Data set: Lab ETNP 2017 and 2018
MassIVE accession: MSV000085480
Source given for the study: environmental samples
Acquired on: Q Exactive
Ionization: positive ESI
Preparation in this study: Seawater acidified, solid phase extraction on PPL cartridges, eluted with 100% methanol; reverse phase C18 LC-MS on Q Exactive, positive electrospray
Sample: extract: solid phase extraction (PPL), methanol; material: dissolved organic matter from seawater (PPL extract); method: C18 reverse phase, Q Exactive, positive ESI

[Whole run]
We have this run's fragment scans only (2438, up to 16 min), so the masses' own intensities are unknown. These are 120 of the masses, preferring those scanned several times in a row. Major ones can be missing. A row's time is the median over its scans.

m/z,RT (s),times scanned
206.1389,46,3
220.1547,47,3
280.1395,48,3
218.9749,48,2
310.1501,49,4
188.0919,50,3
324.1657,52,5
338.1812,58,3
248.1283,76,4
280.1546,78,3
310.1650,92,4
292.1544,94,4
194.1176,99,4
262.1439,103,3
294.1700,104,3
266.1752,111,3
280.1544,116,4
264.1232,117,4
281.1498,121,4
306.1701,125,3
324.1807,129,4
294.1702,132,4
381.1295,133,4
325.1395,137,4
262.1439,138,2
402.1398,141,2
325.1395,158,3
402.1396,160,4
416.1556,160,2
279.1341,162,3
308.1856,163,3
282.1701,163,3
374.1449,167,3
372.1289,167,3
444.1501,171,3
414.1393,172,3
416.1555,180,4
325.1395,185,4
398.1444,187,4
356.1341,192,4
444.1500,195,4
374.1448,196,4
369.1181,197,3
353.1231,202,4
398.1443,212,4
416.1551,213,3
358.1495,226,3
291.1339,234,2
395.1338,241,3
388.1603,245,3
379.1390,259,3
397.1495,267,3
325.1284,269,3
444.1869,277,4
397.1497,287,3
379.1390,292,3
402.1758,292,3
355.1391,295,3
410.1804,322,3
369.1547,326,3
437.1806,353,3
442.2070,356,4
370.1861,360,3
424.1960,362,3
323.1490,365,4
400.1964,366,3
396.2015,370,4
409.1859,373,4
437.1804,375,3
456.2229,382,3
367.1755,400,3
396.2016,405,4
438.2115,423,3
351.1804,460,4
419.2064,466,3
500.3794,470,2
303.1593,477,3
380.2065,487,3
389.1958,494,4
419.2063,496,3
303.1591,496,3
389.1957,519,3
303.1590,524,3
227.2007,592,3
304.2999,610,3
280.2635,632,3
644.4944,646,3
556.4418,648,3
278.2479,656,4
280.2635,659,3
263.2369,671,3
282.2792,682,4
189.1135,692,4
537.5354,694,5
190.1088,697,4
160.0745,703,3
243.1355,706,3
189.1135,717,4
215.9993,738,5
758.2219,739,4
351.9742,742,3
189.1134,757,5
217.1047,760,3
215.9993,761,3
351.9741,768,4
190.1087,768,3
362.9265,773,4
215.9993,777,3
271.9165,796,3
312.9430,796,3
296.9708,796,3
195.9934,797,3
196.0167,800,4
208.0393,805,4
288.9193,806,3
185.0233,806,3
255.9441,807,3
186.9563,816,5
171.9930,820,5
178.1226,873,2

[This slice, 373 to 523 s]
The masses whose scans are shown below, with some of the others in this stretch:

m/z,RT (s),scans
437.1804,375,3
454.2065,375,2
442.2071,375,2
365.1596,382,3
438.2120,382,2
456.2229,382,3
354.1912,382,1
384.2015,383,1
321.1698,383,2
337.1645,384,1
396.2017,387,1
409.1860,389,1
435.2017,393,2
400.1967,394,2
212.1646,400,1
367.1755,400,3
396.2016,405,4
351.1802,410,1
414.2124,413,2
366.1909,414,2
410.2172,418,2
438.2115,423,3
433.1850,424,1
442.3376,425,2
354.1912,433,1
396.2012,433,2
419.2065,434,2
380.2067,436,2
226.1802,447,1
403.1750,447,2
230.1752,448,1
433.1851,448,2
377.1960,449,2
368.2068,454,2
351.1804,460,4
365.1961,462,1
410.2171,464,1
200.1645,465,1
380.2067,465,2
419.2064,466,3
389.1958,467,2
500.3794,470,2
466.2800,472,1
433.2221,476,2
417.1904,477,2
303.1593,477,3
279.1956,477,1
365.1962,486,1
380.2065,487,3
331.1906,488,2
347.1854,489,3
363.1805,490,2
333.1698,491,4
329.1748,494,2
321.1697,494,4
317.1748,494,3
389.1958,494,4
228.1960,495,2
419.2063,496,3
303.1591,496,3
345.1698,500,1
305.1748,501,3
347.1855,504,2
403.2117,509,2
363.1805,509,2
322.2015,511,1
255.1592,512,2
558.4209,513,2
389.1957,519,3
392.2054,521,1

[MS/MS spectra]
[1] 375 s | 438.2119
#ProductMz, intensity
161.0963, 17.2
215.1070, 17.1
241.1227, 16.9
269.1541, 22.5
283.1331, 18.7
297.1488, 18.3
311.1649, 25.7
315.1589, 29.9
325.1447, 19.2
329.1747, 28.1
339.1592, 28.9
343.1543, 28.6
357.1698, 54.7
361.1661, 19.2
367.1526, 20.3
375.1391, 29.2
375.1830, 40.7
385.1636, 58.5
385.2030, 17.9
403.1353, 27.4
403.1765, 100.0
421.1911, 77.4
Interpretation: C22H32NO8+; most likely C22H28O8 as [M+NH4]+. No structure assigned. (p = 0.94).
Peak assignments:
  161.0963: C11H13O+
  215.1070: C14H15O2+
  241.1227: C16H17O2+
  269.1541: C18H21O2+
  297.1488: C19H21O3+
  311.1649: C20H23O3+
  315.1589: C19H23O4+
  329.1747: C20H25O4+
  339.1592: C21H23O4+
  343.1543: C20H23O5+
  357.1698: C21H25O5+
  403.1765: C22H27O7+ loss of H2O + NH3

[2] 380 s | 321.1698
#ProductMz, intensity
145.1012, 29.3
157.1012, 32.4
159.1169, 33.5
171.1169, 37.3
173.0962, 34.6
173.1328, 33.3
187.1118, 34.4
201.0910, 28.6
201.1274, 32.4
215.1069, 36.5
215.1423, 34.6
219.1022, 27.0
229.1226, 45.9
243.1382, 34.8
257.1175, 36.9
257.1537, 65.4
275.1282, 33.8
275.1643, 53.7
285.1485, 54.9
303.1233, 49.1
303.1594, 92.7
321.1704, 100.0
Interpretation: Ion formula C18H25O5+; adduct and structure open. (p = 1.00).
Peak assignments:
  145.1012: C11H13+
  157.1012: C12H13+
  159.1169: C12H15+
  171.1169: C13H15+
  173.0962: C12H13O+
  173.1328: C13H17+
  187.1118: C13H15O+
  201.0910: C13H13O2+
  201.1274: C14H17O+
  215.1069: C14H15O2+
  215.1423: C15H19O+
  219.1022: C13H15O3+
  229.1226: C15H17O2+ loss of C3H8O3
  243.1382: C16H19O2+ loss of C2H6O3
  257.1175: C16H17O3+
  257.1537: C17H21O2+ loss of CH2O2 + H2O
  275.1282: C16H19O4+ loss of C2H6O
  275.1643: C17H23O3+ loss of CH2O2
  285.1485: C18H21O3+ loss of 2 H2O
  303.1594: C18H23O4+ loss of H2O
  321.1704: C18H25O5+ (precursor)

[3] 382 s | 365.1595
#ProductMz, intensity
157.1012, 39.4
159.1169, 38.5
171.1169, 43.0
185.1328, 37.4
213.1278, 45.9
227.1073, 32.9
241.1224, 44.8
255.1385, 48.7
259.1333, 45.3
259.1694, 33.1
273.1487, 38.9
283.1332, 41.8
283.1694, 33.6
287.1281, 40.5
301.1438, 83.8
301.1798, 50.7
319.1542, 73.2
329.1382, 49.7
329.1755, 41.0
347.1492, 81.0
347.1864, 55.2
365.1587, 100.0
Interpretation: Ion formula C19H25O7+; adduct and structure open. (p = 1.00).
Peak assignments:
  157.1012: C12H13+
  159.1169: C12H15+
  171.1169: C13H15+
  185.1328: C14H17+
  213.1278: C15H17O+
  227.1073: C15H15O2+
  241.1224: C16H17O2+
  255.1385: C17H19O2+
  259.1333: C16H19O3+
  259.1694: C17H23O2+
  273.1487: C17H21O3+ loss of C2H4O4
  283.1332: C18H19O3+
  287.1281: C17H19O4+ loss of C2H6O3
  301.1438: C18H21O4+ loss of CH2O2 + H2O
  319.1542: C18H23O5+ loss of CH2O2
  329.1382: C19H21O5+ loss of 2 H2O
  347.1492: C19H23O6+ loss of H2O
  365.1587: C19H25O7+ (precursor)

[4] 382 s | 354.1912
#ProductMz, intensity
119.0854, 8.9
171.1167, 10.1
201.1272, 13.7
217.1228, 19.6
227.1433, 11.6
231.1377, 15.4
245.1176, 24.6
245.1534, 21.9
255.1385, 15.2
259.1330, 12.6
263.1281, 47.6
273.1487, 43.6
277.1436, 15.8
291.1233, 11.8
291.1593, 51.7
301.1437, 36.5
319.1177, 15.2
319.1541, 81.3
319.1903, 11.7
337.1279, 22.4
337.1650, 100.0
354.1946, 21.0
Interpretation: C18H28NO6+; most likely C18H24O6 as [M+NH4]+. No structure assigned. (p = 0.97).
Peak assignments:
  119.0854: C9H11+
  171.1167: C13H15+
  201.1272: C14H17O+
  217.1228: C14H17O2+
  227.1433: C16H19O+
  231.1377: C15H19O2+
  245.1176: C15H17O3+
  245.1534: C16H21O2+
  255.1385: C17H19O2+
  259.1330: C16H19O3+
  263.1281: C15H19O4+ loss of C3H9NO2
  273.1487: C17H21O3+
  277.1436: C16H21O4+ loss of C2H7NO2
  291.1233: C16H19O5+
  291.1593: C17H23O4+ loss of CH5NO2
  301.1437: C18H21O4+ loss of 2 H2O + NH3
  319.1541: C18H23O5+ loss of H2O + NH3
  337.1650: C18H25O6+ loss of NH3
  354.1946: C18H28NO6+ (precursor)

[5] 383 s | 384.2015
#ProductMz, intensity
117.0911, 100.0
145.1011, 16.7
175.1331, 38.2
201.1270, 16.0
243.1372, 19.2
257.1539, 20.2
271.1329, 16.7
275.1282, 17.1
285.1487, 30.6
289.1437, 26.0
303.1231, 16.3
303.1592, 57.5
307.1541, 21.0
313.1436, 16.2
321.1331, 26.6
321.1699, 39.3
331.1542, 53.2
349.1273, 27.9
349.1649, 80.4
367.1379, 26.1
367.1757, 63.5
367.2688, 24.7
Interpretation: C19H30NO7+; most likely C19H26O7 as [M+NH4]+. No structure assigned. (p = 0.97).
Peak assignments:
  117.0911: C6H13O2+
  145.1011: C11H13+
  175.1331: C9H19O3+
  201.1270: C14H17O+
  243.1372: C16H19O2+
  257.1539: C17H21O2+
  271.1329: C17H19O3+
  275.1282: C16H19O4+
  285.1487: C18H21O3+
  289.1437: C17H21O4+
  303.1231: C17H19O5+
  303.1592: C18H23O4+
  307.1541: C17H23O5+ loss of C2H7NO2
  313.1436: C19H21O4+
  321.1331: C17H21O6+
  321.1699: C18H25O5+ loss of CH5NO2
  331.1542: C19H23O5+ loss of 2 H2O + NH3
  349.1649: C19H25O6+ loss of H2O + NH3
  367.1757: C19H27O7+ loss of NH3

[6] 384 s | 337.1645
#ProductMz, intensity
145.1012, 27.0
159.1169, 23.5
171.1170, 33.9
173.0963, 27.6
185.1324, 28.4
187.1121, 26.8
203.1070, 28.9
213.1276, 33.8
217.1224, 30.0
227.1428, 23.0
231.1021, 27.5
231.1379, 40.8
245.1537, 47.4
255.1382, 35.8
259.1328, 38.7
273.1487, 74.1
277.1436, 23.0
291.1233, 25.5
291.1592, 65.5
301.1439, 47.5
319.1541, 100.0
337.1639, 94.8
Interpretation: Ion formula C18H25O6+; adduct and structure open. (p = 1.00).
Peak assignments:
  145.1012: C11H13+
  159.1169: C12H15+
  171.1170: C13H15+
  173.0963: C12H13O+
  185.1324: C14H17+
  187.1121: C13H15O+
  203.1070: C13H15O2+
  213.1276: C15H17O+
  217.1224: C14H17O2+
  227.1428: C16H19O+
  231.1021: C14H15O3+
  231.1379: C15H19O2+
  245.1537: C16H21O2+ loss of C2H4O4
  255.1382: C17H19O2+
  259.1328: C16H19O3+ loss of C2H6O3
  273.1487: C17H21O3+ loss of CH2O2 + H2O
  277.1436: C16H21O4+ loss of C2H4O2
  291.1233: C16H19O5+ loss of C2H6O
  291.1592: C17H23O4+ loss of CH2O2
  301.1439: C18H21O4+ loss of 2 H2O
  319.1541: C18H23O5+ loss of H2O
  337.1639: C18H25O6+ (precursor)

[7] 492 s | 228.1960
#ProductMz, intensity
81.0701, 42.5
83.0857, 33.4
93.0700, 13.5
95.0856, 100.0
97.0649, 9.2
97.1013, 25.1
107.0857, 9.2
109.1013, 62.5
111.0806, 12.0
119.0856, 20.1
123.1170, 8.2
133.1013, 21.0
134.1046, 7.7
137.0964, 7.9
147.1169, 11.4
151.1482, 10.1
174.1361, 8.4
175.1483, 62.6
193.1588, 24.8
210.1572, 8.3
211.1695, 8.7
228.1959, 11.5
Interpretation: Ion formula C13H26NO2+; adduct and structure open. (p = 1.00). Likely class: Fatty Acyls.
Peak assignments:
  81.0701: C6H9+
  83.0857: C6H11+
  93.0700: C7H9+
  95.0856: C7H11+
  97.0649: C6H9O+
  97.1013: C7H13+
  107.0857: C8H11+
  109.1013: C8H13+
  111.0806: C7H11O+
  119.0856: C9H11+
  123.1170: C9H15+
  133.1013: C10H13+
  147.1169: C11H15+
  151.1482: C11H19+ loss of C2H7NO2
  175.1483: C13H19+ loss of 2 H2O + NH3
  193.1588: C13H21O+ loss of H2O + NH3
  211.1695: C13H23O2+ loss of NH3
  228.1959: C13H26NO2+ (precursor)

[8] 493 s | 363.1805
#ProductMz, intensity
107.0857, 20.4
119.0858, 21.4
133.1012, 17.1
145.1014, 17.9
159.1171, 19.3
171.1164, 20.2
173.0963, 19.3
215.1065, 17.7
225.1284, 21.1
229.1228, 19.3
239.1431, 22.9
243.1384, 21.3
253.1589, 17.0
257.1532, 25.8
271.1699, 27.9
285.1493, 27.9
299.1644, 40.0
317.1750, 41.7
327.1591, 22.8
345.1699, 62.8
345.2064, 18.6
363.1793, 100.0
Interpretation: C20H27O6+; most likely C20H26O6 as [M+H]+. No structure assigned. (p = 0.93).
Peak assignments:
  107.0857: C8H11+
  119.0858: C9H11+
  133.1012: C10H13+
  145.1014: C11H13+
  159.1171: C12H15+
  171.1164: C13H15+
  173.0963: C12H13O+
  215.1065: C14H15O2+
  225.1284: C16H17O+
  229.1228: C15H17O2+
  239.1431: C17H19O+
  243.1384: C16H19O2+
  253.1589: C18H21O+
  257.1532: C17H21O2+
  271.1699: C18H23O2+ loss of C2H4O4
  285.1493: C18H21O3+ loss of C2H6O3
  299.1644: C19H23O3+ loss of CH2O2 + H2O
  317.1750: C19H25O4+ loss of CH2O2
  327.1591: C20H23O4+ loss of 2 H2O
  345.1699: C20H25O5+ loss of H2O
  363.1793: C20H27O6+ (precursor)

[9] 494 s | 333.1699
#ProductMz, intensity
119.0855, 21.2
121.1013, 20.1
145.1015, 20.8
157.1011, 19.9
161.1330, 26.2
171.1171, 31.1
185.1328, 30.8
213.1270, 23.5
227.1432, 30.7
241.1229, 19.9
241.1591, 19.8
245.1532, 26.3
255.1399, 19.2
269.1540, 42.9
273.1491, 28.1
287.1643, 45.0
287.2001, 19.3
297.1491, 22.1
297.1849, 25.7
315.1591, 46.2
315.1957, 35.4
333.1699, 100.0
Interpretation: Ion formula C19H25O5+; adduct and structure open. (p = 1.00).
Peak assignments:
  119.0855: C9H11+
  121.1013: C9H13+
  145.1015: C11H13+
  157.1011: C12H13+
  161.1330: C12H17+
  171.1171: C13H15+
  185.1328: C14H17+
  213.1270: C15H17O+
  227.1432: C16H19O+
  241.1229: C16H17O2+ loss of C3H8O3
  241.1591: C17H21O+ loss of C2H4O4
  245.1532: C16H21O2+ loss of C3H4O3
  269.1540: C18H21O2+ loss of CH2O2 + H2O
  273.1491: C17H21O3+ loss of C2H4O2
  287.1643: C18H23O3+ loss of CH2O2
  297.1491: C19H21O3+ loss of 2 H2O
  315.1591: C19H23O4+ loss of H2O
  333.1699: C19H25O5+ (precursor)

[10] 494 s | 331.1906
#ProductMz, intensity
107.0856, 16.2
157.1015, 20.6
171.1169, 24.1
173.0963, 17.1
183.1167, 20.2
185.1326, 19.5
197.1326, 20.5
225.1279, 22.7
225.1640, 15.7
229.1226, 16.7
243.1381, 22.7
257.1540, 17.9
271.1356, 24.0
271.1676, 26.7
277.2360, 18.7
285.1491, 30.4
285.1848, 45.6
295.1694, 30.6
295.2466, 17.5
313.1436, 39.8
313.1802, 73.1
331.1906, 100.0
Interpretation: Ion formula C20H27O4+; adduct and structure open. (p = 1.00).
Peak assignments:
  107.0856: C8H11+
  157.1015: C12H13+
  171.1169: C13H15+
  173.0963: C12H13O+
  183.1167: C14H15+
  185.1326: C14H17+
  197.1326: C15H17+
  225.1279: C16H17O+
  225.1640: C17H21+
  229.1226: C15H17O2+
  243.1381: C16H19O2+ loss of C4H8O2
  257.1540: C17H21O2+ loss of C3H6O2
  285.1491: C18H21O3+ loss of C2H6O
  285.1848: C19H25O2+ loss of CH2O2
  295.1694: C20H23O2+ loss of 2 H2O
  313.1802: C20H25O3+ loss of H2O
  331.1906: C20H27O4+ (precursor)

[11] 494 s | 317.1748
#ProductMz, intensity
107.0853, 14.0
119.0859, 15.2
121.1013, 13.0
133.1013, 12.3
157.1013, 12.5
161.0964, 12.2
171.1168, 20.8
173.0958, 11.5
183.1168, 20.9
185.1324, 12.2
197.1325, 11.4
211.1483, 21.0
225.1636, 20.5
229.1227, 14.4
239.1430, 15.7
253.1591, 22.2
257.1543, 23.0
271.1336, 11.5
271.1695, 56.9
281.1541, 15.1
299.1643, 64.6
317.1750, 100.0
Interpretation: Ion formula C19H25O4+; adduct and structure open. (p = 1.00).
Peak assignments:
  107.0853: C8H11+
  119.0859: C9H11+
  121.1013: C9H13+
  133.1013: C10H13+
  157.1013: C12H13+
  161.0964: C11H13O+
  171.1168: C13H15+
  173.0958: C12H13O+
  183.1168: C14H15+
  185.1324: C14H17+
  197.1325: C15H17+
  211.1483: C16H19+
  225.1636: C17H21+ loss of C2H4O4
  229.1227: C15H17O2+ loss of C4H8O2
  239.1430: C17H19O+ loss of C2H6O3
  253.1591: C18H21O+ loss of CH2O2 + H2O
  257.1543: C17H21O2+ loss of C2H4O2
  271.1336: C17H19O3+ loss of C2H6O
  271.1695: C18H23O2+ loss of CH2O2
  281.1541: C19H21O2+ loss of 2 H2O
  299.1643: C19H23O3+ loss of H2O
  317.1750: C19H25O4+ (precursor)

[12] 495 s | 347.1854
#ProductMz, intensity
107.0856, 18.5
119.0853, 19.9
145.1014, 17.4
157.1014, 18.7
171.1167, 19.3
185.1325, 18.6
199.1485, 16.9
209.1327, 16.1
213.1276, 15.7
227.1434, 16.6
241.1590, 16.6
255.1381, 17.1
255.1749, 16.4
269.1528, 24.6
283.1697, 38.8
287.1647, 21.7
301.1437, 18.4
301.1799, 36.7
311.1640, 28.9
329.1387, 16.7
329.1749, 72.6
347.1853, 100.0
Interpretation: Ion formula C20H27O5+; adduct and structure open. (p = 1.00).
Peak assignments:
  107.0856: C8H11+
  119.0853: C9H11+
  145.1014: C11H13+
  157.1014: C12H13+
  171.1167: C13H15+
  185.1325: C14H17+
  199.1485: C15H19+
  209.1327: C16H17+
  213.1276: C15H17O+
  227.1434: C16H19O+
  241.1590: C17H21O+
  255.1381: C17H19O2+ loss of C3H8O3
  255.1749: C18H23O+ loss of C2H4O4
  269.1528: C18H21O2+ loss of C2H6O3
  283.1697: C19H23O2+ loss of CH2O2 + H2O
  287.1647: C18H23O3+ loss of C2H4O2
  301.1437: C18H21O4+ loss of C2H6O
  301.1799: C19H25O3+ loss of CH2O2
  311.1640: C20H23O3+ loss of 2 H2O
  329.1749: C20H25O4+ loss of H2O
  347.1853: C20H27O5+ (precursor)

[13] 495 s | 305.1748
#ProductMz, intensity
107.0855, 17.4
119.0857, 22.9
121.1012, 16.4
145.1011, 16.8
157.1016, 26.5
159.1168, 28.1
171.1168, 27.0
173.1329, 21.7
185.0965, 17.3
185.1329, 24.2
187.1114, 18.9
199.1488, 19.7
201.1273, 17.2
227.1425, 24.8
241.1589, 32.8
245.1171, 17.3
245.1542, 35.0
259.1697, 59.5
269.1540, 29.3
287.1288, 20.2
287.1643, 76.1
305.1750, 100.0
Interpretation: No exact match. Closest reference: parthenolide, C=C1C(=O)OC2C1CCC(C)=CCCC1(C)OC21 ([M+H]+ 249.1485), shifted by +56.0262 (+C3H4O). Formula C18H24O4, [M+H]+. The formula is firmer than the structure.
Peak assignments:
  107.0855: C8H11+
  119.0857: C9H11+
  121.1012: C9H13+
  145.1011: C11H13+
  157.1016: C12H13+
  159.1168: C12H15+
  171.1168: C13H15+
  185.0965: C13H13O+
  185.1329: C14H17+
  187.1114: C13H15O+
  201.1273: C14H17O+
  227.1425: C16H19O+ loss of C2H6O3
  241.1589: C17H21O+ loss of CH2O2 + H2O
  245.1171: C15H17O3+ loss of C3H8O
  245.1542: C16H21O2+ loss of C2H4O2
  259.1697: C17H23O2+ loss of CH2O2
  269.1540: C18H21O2+ loss of 2 H2O
  287.1643: C18H23O3+ loss of H2O
  305.1750: C18H25O4+ (precursor)

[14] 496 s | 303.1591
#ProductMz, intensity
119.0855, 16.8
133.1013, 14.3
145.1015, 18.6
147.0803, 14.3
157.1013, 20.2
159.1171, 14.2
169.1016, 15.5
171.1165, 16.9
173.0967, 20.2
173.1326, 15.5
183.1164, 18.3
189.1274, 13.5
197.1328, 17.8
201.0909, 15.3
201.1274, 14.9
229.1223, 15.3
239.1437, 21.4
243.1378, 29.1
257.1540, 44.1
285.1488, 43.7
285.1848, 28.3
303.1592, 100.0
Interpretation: Ion formula C18H23O4+; adduct and structure open. (p = 1.00).
Peak assignments:
  119.0855: C9H11+
  133.1013: C10H13+
  145.1015: C11H13+
  147.0803: C10H11O+
  157.1013: C12H13+
  159.1171: C12H15+
  169.1016: C13H13+
  171.1165: C13H15+
  173.0967: C12H13O+
  173.1326: C13H17+
  183.1164: C14H15+
  189.1274: C13H17O+
  197.1328: C15H17+
  201.0909: C13H13O2+
  201.1274: C14H17O+
  229.1223: C15H17O2+ loss of C3H6O2
  239.1437: C17H19O+ loss of CH2O2 + H2O
  243.1378: C16H19O2+ loss of C2H4O2
  257.1540: C17H21O2+ loss of CH2O2
  285.1488: C18H21O3+ loss of H2O
  303.1592: C18H23O4+ (precursor)

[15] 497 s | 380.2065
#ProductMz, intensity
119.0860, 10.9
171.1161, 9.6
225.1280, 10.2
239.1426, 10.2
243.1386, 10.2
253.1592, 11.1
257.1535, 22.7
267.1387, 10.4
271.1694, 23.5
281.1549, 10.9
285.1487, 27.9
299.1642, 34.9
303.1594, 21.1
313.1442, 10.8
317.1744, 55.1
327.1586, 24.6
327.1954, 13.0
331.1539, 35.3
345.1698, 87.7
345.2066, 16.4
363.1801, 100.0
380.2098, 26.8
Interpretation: C20H30NO6+; most likely C20H26O6 as [M+NH4]+. No structure assigned. (p = 0.97).
Peak assignments:
  119.0860: C9H11+
  171.1161: C13H15+
  239.1426: C17H19O+
  243.1386: C16H19O2+
  253.1592: C18H21O+
  257.1535: C17H21O2+
  267.1387: C18H19O2+
  271.1694: C18H23O2+
  285.1487: C18H21O3+
  299.1642: C19H23O3+
  303.1594: C18H23O4+ loss of C2H7NO2
  313.1442: C19H21O4+
  317.1744: C19H25O4+ loss of CH5NO2
  327.1586: C20H23O4+ loss of 2 H2O + NH3
  331.1539: C19H23O5+
  345.1698: C20H25O5+ loss of H2O + NH3
  363.1801: C20H27O6+ loss of NH3
  380.2098: C20H30NO6+ (precursor)

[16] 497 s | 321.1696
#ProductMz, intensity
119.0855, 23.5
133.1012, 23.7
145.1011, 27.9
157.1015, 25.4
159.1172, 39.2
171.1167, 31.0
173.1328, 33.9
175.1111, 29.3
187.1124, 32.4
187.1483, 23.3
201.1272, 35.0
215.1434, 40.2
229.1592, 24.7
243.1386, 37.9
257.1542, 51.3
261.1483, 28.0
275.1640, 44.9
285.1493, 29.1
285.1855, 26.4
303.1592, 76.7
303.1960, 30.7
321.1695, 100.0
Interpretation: C18H25O5+; most likely C18H24O5 as [M+H]+. No structure assigned. (p = 0.89).
Peak assignments:
  119.0855: C9H11+
  133.1012: C10H13+
  145.1011: C11H13+
  157.1015: C12H13+
  159.1172: C12H15+
  171.1167: C13H15+
  173.1328: C13H17+
  175.1111: C12H15O+
  187.1124: C13H15O+
  187.1483: C14H19+
  201.1272: C14H17O+
  215.1434: C15H19O+
  229.1592: C16H21O+ loss of C2H4O4
  243.1386: C16H19O2+ loss of C2H6O3
  257.1542: C17H21O2+ loss of CH2O2 + H2O
  261.1483: C16H21O3+ loss of C2H4O2
  275.1640: C17H23O3+ loss of CH2O2
  285.1493: C18H21O3+ loss of 2 H2O
  303.1592: C18H23O4+ loss of H2O
  321.1695: C18H25O5+ (precursor)

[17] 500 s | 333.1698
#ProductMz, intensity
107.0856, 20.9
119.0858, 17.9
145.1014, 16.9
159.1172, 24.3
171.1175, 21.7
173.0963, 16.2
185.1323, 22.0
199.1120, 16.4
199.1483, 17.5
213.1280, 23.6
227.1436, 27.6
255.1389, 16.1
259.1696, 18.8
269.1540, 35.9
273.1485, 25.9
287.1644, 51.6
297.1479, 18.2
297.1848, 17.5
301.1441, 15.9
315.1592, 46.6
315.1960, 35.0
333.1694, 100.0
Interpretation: Ion formula C19H25O5+; adduct and structure open. (p = 1.00).
Peak assignments:
  107.0856: C8H11+
  119.0858: C9H11+
  145.1014: C11H13+
  159.1172: C12H15+
  171.1175: C13H15+
  173.0963: C12H13O+
  185.1323: C14H17+
  199.1120: C14H15O+
  199.1483: C15H19+
  213.1280: C15H17O+
  227.1436: C16H19O+
  255.1389: C17H19O2+ loss of C2H6O3
  259.1696: C17H23O2+ loss of C2H2O3
  269.1540: C18H21O2+ loss of CH2O2 + H2O
  273.1485: C17H21O3+ loss of C2H4O2
  287.1644: C18H23O3+ loss of CH2O2
  297.1479: C19H21O3+ loss of 2 H2O
  301.1441: C18H21O4+ loss of CH4O
  315.1592: C19H23O4+ loss of H2O
  333.1694: C19H25O5+ (precursor)

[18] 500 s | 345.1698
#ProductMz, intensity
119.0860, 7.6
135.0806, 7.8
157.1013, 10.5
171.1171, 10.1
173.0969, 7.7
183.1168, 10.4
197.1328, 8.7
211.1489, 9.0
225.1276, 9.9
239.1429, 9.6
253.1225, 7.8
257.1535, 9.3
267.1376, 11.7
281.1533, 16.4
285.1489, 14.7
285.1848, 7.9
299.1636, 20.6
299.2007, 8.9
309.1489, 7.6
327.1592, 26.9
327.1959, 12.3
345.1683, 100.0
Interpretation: Ion formula C20H25O5+; adduct and structure open. (p = 1.00).
Peak assignments:
  119.0860: C9H11+
  135.0806: C9H11O+
  157.1013: C12H13+
  171.1171: C13H15+
  173.0969: C12H13O+
  183.1168: C14H15+
  197.1328: C15H17+
  211.1489: C16H19+
  225.1276: C16H17O+
  239.1429: C17H19O+
  253.1225: C17H17O2+ loss of C3H8O3
  257.1535: C17H21O2+ loss of C3H4O3
  267.1376: C18H19O2+ loss of C2H6O3
  281.1533: C19H21O2+ loss of CH2O2 + H2O
  285.1489: C18H21O3+ loss of C2H4O2
  299.1636: C19H23O3+ loss of CH2O2
  309.1489: C20H21O3+ loss of 2 H2O
  327.1592: C20H23O4+ loss of H2O
  345.1683: C20H25O5+ (precursor)

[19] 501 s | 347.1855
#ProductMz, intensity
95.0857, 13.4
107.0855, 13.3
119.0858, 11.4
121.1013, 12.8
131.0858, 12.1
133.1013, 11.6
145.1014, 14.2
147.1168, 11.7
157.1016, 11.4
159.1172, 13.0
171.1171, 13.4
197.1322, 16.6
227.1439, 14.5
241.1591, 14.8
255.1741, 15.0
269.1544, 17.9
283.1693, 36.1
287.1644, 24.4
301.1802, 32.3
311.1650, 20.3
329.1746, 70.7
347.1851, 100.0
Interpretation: Ion formula C20H27O5+; adduct and structure open. (p = 1.00).
Peak assignments:
  95.0857: C7H11+
  107.0855: C8H11+
  119.0858: C9H11+
  121.1013: C9H13+
  131.0858: C10H11+
  133.1013: C10H13+
  145.1014: C11H13+
  147.1168: C11H15+
  157.1016: C12H13+
  159.1172: C12H15+
  171.1171: C13H15+
  197.1322: C15H17+
  227.1439: C16H19O+
  241.1591: C17H21O+
  255.1741: C18H23O+ loss of C2H4O4
  269.1544: C18H21O2+ loss of C2H6O3
  283.1693: C19H23O2+ loss of CH2O2 + H2O
  287.1644: C18H23O3+ loss of C2H4O2
  301.1802: C19H25O3+ loss of CH2O2
  311.1650: C20H23O3+ loss of 2 H2O
  329.1746: C20H25O4+ loss of H2O
  347.1851: C20H27O5+ (precursor)

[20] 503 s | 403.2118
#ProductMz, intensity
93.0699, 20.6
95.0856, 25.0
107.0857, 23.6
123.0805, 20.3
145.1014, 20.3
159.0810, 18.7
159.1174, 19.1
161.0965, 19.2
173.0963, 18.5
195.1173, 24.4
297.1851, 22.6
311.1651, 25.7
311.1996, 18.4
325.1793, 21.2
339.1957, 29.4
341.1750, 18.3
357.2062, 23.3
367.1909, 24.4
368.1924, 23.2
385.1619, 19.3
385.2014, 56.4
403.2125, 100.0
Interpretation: Ion formula C23H31O6+; adduct and structure open. (p = 0.99).
Peak assignments:
  93.0699: C7H9+
  95.0856: C7H11+
  107.0857: C8H11+
  123.0805: C8H11O+
  145.1014: C11H13+
  159.0810: C11H11O+
  159.1174: C12H15+
  161.0965: C11H13O+
  173.0963: C12H13O+
  195.1173: C15H15+
  297.1851: C20H25O2+
  311.1651: C20H23O3+ loss of C3H8O3
  325.1793: C21H25O3+ loss of C2H6O3
  339.1957: C22H27O3+ loss of CH2O2 + H2O
  341.1750: C21H25O4+ loss of C2H6O2
  357.2062: C22H29O4+ loss of CH2O2
  367.1909: C23H27O4+ loss of 2 H2O
  385.2014: C23H29O5+ loss of H2O
  403.2125: C23H31O6+ (precursor)

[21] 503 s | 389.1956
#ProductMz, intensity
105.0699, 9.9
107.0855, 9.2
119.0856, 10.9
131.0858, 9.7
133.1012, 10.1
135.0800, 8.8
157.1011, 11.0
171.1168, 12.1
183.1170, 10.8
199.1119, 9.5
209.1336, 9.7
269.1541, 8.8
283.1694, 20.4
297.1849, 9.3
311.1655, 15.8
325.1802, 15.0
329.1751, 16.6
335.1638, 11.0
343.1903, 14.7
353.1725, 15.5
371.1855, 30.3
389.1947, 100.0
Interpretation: Ion formula C22H29O6+; adduct and structure open. (p = 1.00).
Peak assignments:
  105.0699: C8H9+
  107.0855: C8H11+
  119.0856: C9H11+
  131.0858: C10H11+
  133.1012: C10H13+
  135.0800: C9H11O+
  157.1011: C12H13+
  171.1168: C13H15+
  183.1170: C14H15+
  199.1119: C14H15O+
  209.1336: C16H17+
  269.1541: C18H21O2+
  283.1694: C19H23O2+
  297.1849: C20H25O2+ loss of C2H4O4
  325.1802: C21H25O3+ loss of CH2O2 + H2O
  329.1751: C20H25O4+ loss of C2H4O2
  335.1638: C22H23O3+ loss of 3 H2O
  343.1903: C21H27O4+ loss of CH2O2
  371.1855: C22H27O5+ loss of H2O
  389.1947: C22H29O6+ (precursor)

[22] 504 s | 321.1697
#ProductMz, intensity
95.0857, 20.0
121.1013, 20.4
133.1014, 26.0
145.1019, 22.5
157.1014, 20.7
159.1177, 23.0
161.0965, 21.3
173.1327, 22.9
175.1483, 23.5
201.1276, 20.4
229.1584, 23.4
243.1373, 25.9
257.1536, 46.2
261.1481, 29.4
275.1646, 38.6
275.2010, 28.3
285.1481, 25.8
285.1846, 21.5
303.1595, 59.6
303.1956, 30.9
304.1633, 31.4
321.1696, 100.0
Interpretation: C18H25O5+; most likely C18H24O5 as [M+H]+. No structure assigned. (p = 0.87).
Peak assignments:
  95.0857: C7H11+
  121.1013: C9H13+
  133.1014: C10H13+
  145.1019: C11H13+
  157.1014: C12H13+
  159.1177: C12H15+
  161.0965: C11H13O+
  173.1327: C13H17+
  175.1483: C13H19+
  201.1276: C14H17O+
  229.1584: C16H21O+ loss of C2H4O4
  243.1373: C16H19O2+ loss of C2H6O3
  257.1536: C17H21O2+ loss of CH2O2 + H2O
  261.1481: C16H21O3+ loss of C2H4O2
  275.1646: C17H23O3+ loss of CH2O2
  285.1481: C18H21O3+ loss of 2 H2O
  303.1595: C18H23O4+ loss of H2O
  321.1696: C18H25O5+ (precursor)

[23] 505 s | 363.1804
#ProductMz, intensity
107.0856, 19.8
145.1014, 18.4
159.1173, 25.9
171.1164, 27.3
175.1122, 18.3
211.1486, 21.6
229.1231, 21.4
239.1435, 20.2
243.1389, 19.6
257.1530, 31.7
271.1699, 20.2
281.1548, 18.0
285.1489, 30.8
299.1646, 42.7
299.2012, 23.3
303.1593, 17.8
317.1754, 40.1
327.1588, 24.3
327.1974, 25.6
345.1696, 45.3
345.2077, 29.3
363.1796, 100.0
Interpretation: C20H27O6+; most likely C20H26O6 as [M+H]+. No structure assigned. (p = 0.91).
Peak assignments:
  107.0856: C8H11+
  145.1014: C11H13+
  159.1173: C12H15+
  171.1164: C13H15+
  175.1122: C12H15O+
  211.1486: C16H19+
  229.1231: C15H17O2+
  239.1435: C17H19O+
  243.1389: C16H19O2+
  257.1530: C17H21O2+
  271.1699: C18H23O2+ loss of C2H4O4
  285.1489: C18H21O3+ loss of C2H6O3
  299.1646: C19H23O3+ loss of CH2O2 + H2O
  303.1593: C18H23O4+ loss of C2H4O2
  317.1754: C19H25O4+ loss of CH2O2
  327.1588: C20H23O4+ loss of 2 H2O
  345.1696: C20H25O5+ loss of H2O
  363.1796: C20H27O6+ (precursor)

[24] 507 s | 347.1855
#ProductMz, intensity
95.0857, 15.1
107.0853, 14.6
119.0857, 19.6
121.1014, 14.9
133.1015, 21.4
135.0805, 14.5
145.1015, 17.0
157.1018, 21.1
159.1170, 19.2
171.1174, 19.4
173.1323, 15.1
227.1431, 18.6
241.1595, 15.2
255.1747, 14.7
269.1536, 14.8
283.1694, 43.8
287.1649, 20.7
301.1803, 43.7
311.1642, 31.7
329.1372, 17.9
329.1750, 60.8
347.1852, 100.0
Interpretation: Ion formula C20H27O5+; adduct and structure open. (p = 1.00).
Peak assignments:
  95.0857: C7H11+
  107.0853: C8H11+
  119.0857: C9H11+
  121.1014: C9H13+
  133.1015: C10H13+
  135.0805: C9H11O+
  145.1015: C11H13+
  157.1018: C12H13+
  159.1170: C12H15+
  171.1174: C13H15+
  173.1323: C13H17+
  227.1431: C16H19O+
  241.1595: C17H21O+
  255.1747: C18H23O+ loss of C2H4O4
  269.1536: C18H21O2+ loss of C2H6O3
  283.1694: C19H23O2+ loss of CH2O2 + H2O
  287.1649: C18H23O3+ loss of C2H4O2
  301.1803: C19H25O3+ loss of CH2O2
  311.1642: C20H23O3+ loss of 2 H2O
  329.1750: C20H25O4+ loss of H2O
  347.1852: C20H27O5+ (precursor)

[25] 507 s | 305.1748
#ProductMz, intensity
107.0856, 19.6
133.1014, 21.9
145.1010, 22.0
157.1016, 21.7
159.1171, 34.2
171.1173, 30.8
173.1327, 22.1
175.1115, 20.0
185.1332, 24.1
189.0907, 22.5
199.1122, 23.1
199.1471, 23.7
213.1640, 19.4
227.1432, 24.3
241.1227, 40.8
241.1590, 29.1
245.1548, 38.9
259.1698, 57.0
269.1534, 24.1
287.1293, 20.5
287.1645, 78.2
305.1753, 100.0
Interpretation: Ion formula C18H25O4+; adduct and structure open. (p = 1.00).
Peak assignments:
  107.0856: C8H11+
  133.1014: C10H13+
  145.1010: C11H13+
  157.1016: C12H13+
  159.1171: C12H15+
  171.1173: C13H15+
  173.1327: C13H17+
  175.1115: C12H15O+
  185.1332: C14H17+
  189.0907: C12H13O2+
  199.1122: C14H15O+
  213.1640: C16H21+ loss of C2H4O4
  227.1432: C16H19O+ loss of C2H6O3
  241.1227: C16H17O2+
  241.1590: C17H21O+ loss of CH2O2 + H2O
  259.1698: C17H23O2+ loss of CH2O2
  269.1534: C18H21O2+ loss of 2 H2O
  287.1645: C18H23O3+ loss of H2O
  305.1753: C18H25O4+ (precursor)

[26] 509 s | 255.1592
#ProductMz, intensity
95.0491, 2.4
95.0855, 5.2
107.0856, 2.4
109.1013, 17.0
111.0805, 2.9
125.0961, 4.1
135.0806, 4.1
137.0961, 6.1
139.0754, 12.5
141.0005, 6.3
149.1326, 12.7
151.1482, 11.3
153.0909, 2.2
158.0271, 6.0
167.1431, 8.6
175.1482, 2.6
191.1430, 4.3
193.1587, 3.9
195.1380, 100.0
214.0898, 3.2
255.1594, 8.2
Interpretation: Ion formula C14H23O4+; adduct and structure open. (p = 0.99).
Peak assignments:
  95.0855: C7H11+
  109.1013: C8H13+
  125.0961: C8H13O+
  135.0806: C9H11O+
  137.0961: C9H13O+
  139.0754: C8H11O2+
  149.1326: C11H17+
  151.1482: C11H19+
  167.1431: C11H19O+ loss of C3H4O3
  191.1430: C13H19O+ loss of CH2O2 + H2O
  195.1380: C12H19O2+ loss of C2H4O2
  255.1594: C14H23O4+ (precursor)

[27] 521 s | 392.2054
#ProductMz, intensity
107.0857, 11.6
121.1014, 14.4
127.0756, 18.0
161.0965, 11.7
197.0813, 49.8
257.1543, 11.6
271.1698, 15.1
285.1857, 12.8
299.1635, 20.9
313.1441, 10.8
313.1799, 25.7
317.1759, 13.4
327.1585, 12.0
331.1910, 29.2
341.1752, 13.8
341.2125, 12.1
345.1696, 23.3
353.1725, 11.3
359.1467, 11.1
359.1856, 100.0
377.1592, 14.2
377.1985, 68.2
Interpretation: Fragments with one fitting formula: 127.0756 C7H11O2+, 121.1014 C9H13+, 107.0857 C8H11+.

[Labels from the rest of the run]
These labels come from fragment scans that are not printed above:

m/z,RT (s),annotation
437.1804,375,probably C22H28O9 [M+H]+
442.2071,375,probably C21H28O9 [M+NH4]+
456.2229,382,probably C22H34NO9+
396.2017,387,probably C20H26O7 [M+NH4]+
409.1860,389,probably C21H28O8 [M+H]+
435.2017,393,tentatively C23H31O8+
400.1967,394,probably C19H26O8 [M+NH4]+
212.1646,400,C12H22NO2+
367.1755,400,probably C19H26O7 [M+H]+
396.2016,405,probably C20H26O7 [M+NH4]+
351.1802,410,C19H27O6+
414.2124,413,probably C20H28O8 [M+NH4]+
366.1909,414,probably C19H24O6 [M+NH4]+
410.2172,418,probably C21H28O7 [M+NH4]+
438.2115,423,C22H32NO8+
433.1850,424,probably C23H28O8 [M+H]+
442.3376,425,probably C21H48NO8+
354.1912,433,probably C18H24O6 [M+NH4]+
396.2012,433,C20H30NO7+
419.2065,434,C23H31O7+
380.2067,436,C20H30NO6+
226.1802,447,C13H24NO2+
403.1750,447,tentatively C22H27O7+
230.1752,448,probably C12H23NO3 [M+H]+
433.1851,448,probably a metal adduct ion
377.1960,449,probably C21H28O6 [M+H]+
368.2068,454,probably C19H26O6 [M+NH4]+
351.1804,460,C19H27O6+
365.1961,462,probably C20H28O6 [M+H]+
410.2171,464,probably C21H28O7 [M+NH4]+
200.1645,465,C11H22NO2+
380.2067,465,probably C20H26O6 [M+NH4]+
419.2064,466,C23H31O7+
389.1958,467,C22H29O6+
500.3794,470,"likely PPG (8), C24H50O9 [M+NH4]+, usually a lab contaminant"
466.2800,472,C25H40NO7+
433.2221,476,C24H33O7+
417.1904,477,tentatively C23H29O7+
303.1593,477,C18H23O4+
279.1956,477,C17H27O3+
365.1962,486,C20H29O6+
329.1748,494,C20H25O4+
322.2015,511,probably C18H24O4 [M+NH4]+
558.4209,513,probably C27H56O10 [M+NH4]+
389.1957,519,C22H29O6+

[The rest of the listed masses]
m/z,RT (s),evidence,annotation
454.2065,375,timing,probably [M+NH4]+ of the molecule that gives 437.1804 (C22H28O9)
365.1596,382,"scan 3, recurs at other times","C19H25O7+ (perhaps background, or a peak's tail)"
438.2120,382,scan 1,probably C22H28O8 [M+NH4]+
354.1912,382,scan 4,probably C18H24O6 [M+NH4]+
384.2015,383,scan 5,probably C19H26O7 [M+NH4]+
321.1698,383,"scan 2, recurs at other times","C18H25O5+ (perhaps background, or a peak's tail)"
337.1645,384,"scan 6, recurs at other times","C18H25O6+ (perhaps background, or a peak's tail)"
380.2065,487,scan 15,probably C20H26O6 [M+NH4]+
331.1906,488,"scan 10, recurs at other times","C20H27O4+ (perhaps background, or a peak's tail)"
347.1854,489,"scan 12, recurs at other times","C20H27O5+ (perhaps background, or a peak's tail)"
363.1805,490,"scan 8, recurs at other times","probably C20H26O6 [M+H]+ (perhaps background, or a peak's tail)"
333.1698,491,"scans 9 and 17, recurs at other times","C19H25O5+ (perhaps background, or a peak's tail)"
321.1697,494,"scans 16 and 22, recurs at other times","probably C18H24O5 [M+H]+ (perhaps background, or a peak's tail)"
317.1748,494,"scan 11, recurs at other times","C19H25O4+ (perhaps background, or a peak's tail)"
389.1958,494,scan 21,C22H29O6+
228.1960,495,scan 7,C13H26NO2+
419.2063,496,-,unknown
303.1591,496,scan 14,C18H23O4+
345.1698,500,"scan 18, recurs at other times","C20H25O5+ (perhaps background, or a peak's tail)"
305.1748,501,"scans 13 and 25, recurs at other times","probably C18H24O4 [M+H]+ (perhaps background, or a peak's tail)"
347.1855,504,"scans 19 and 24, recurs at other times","C20H27O5+ (perhaps background, or a peak's tail)"
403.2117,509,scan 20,C23H31O6+
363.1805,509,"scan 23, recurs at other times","probably C20H26O6 [M+H]+ (perhaps background, or a peak's tail)"
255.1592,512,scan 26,C14H23O4+
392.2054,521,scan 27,unknown

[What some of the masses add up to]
- At 375 s, 2 masses probably come from one molecule, C22H28O9: 437.1804 [M+H]+ and 454.2065 [M+NH4]+.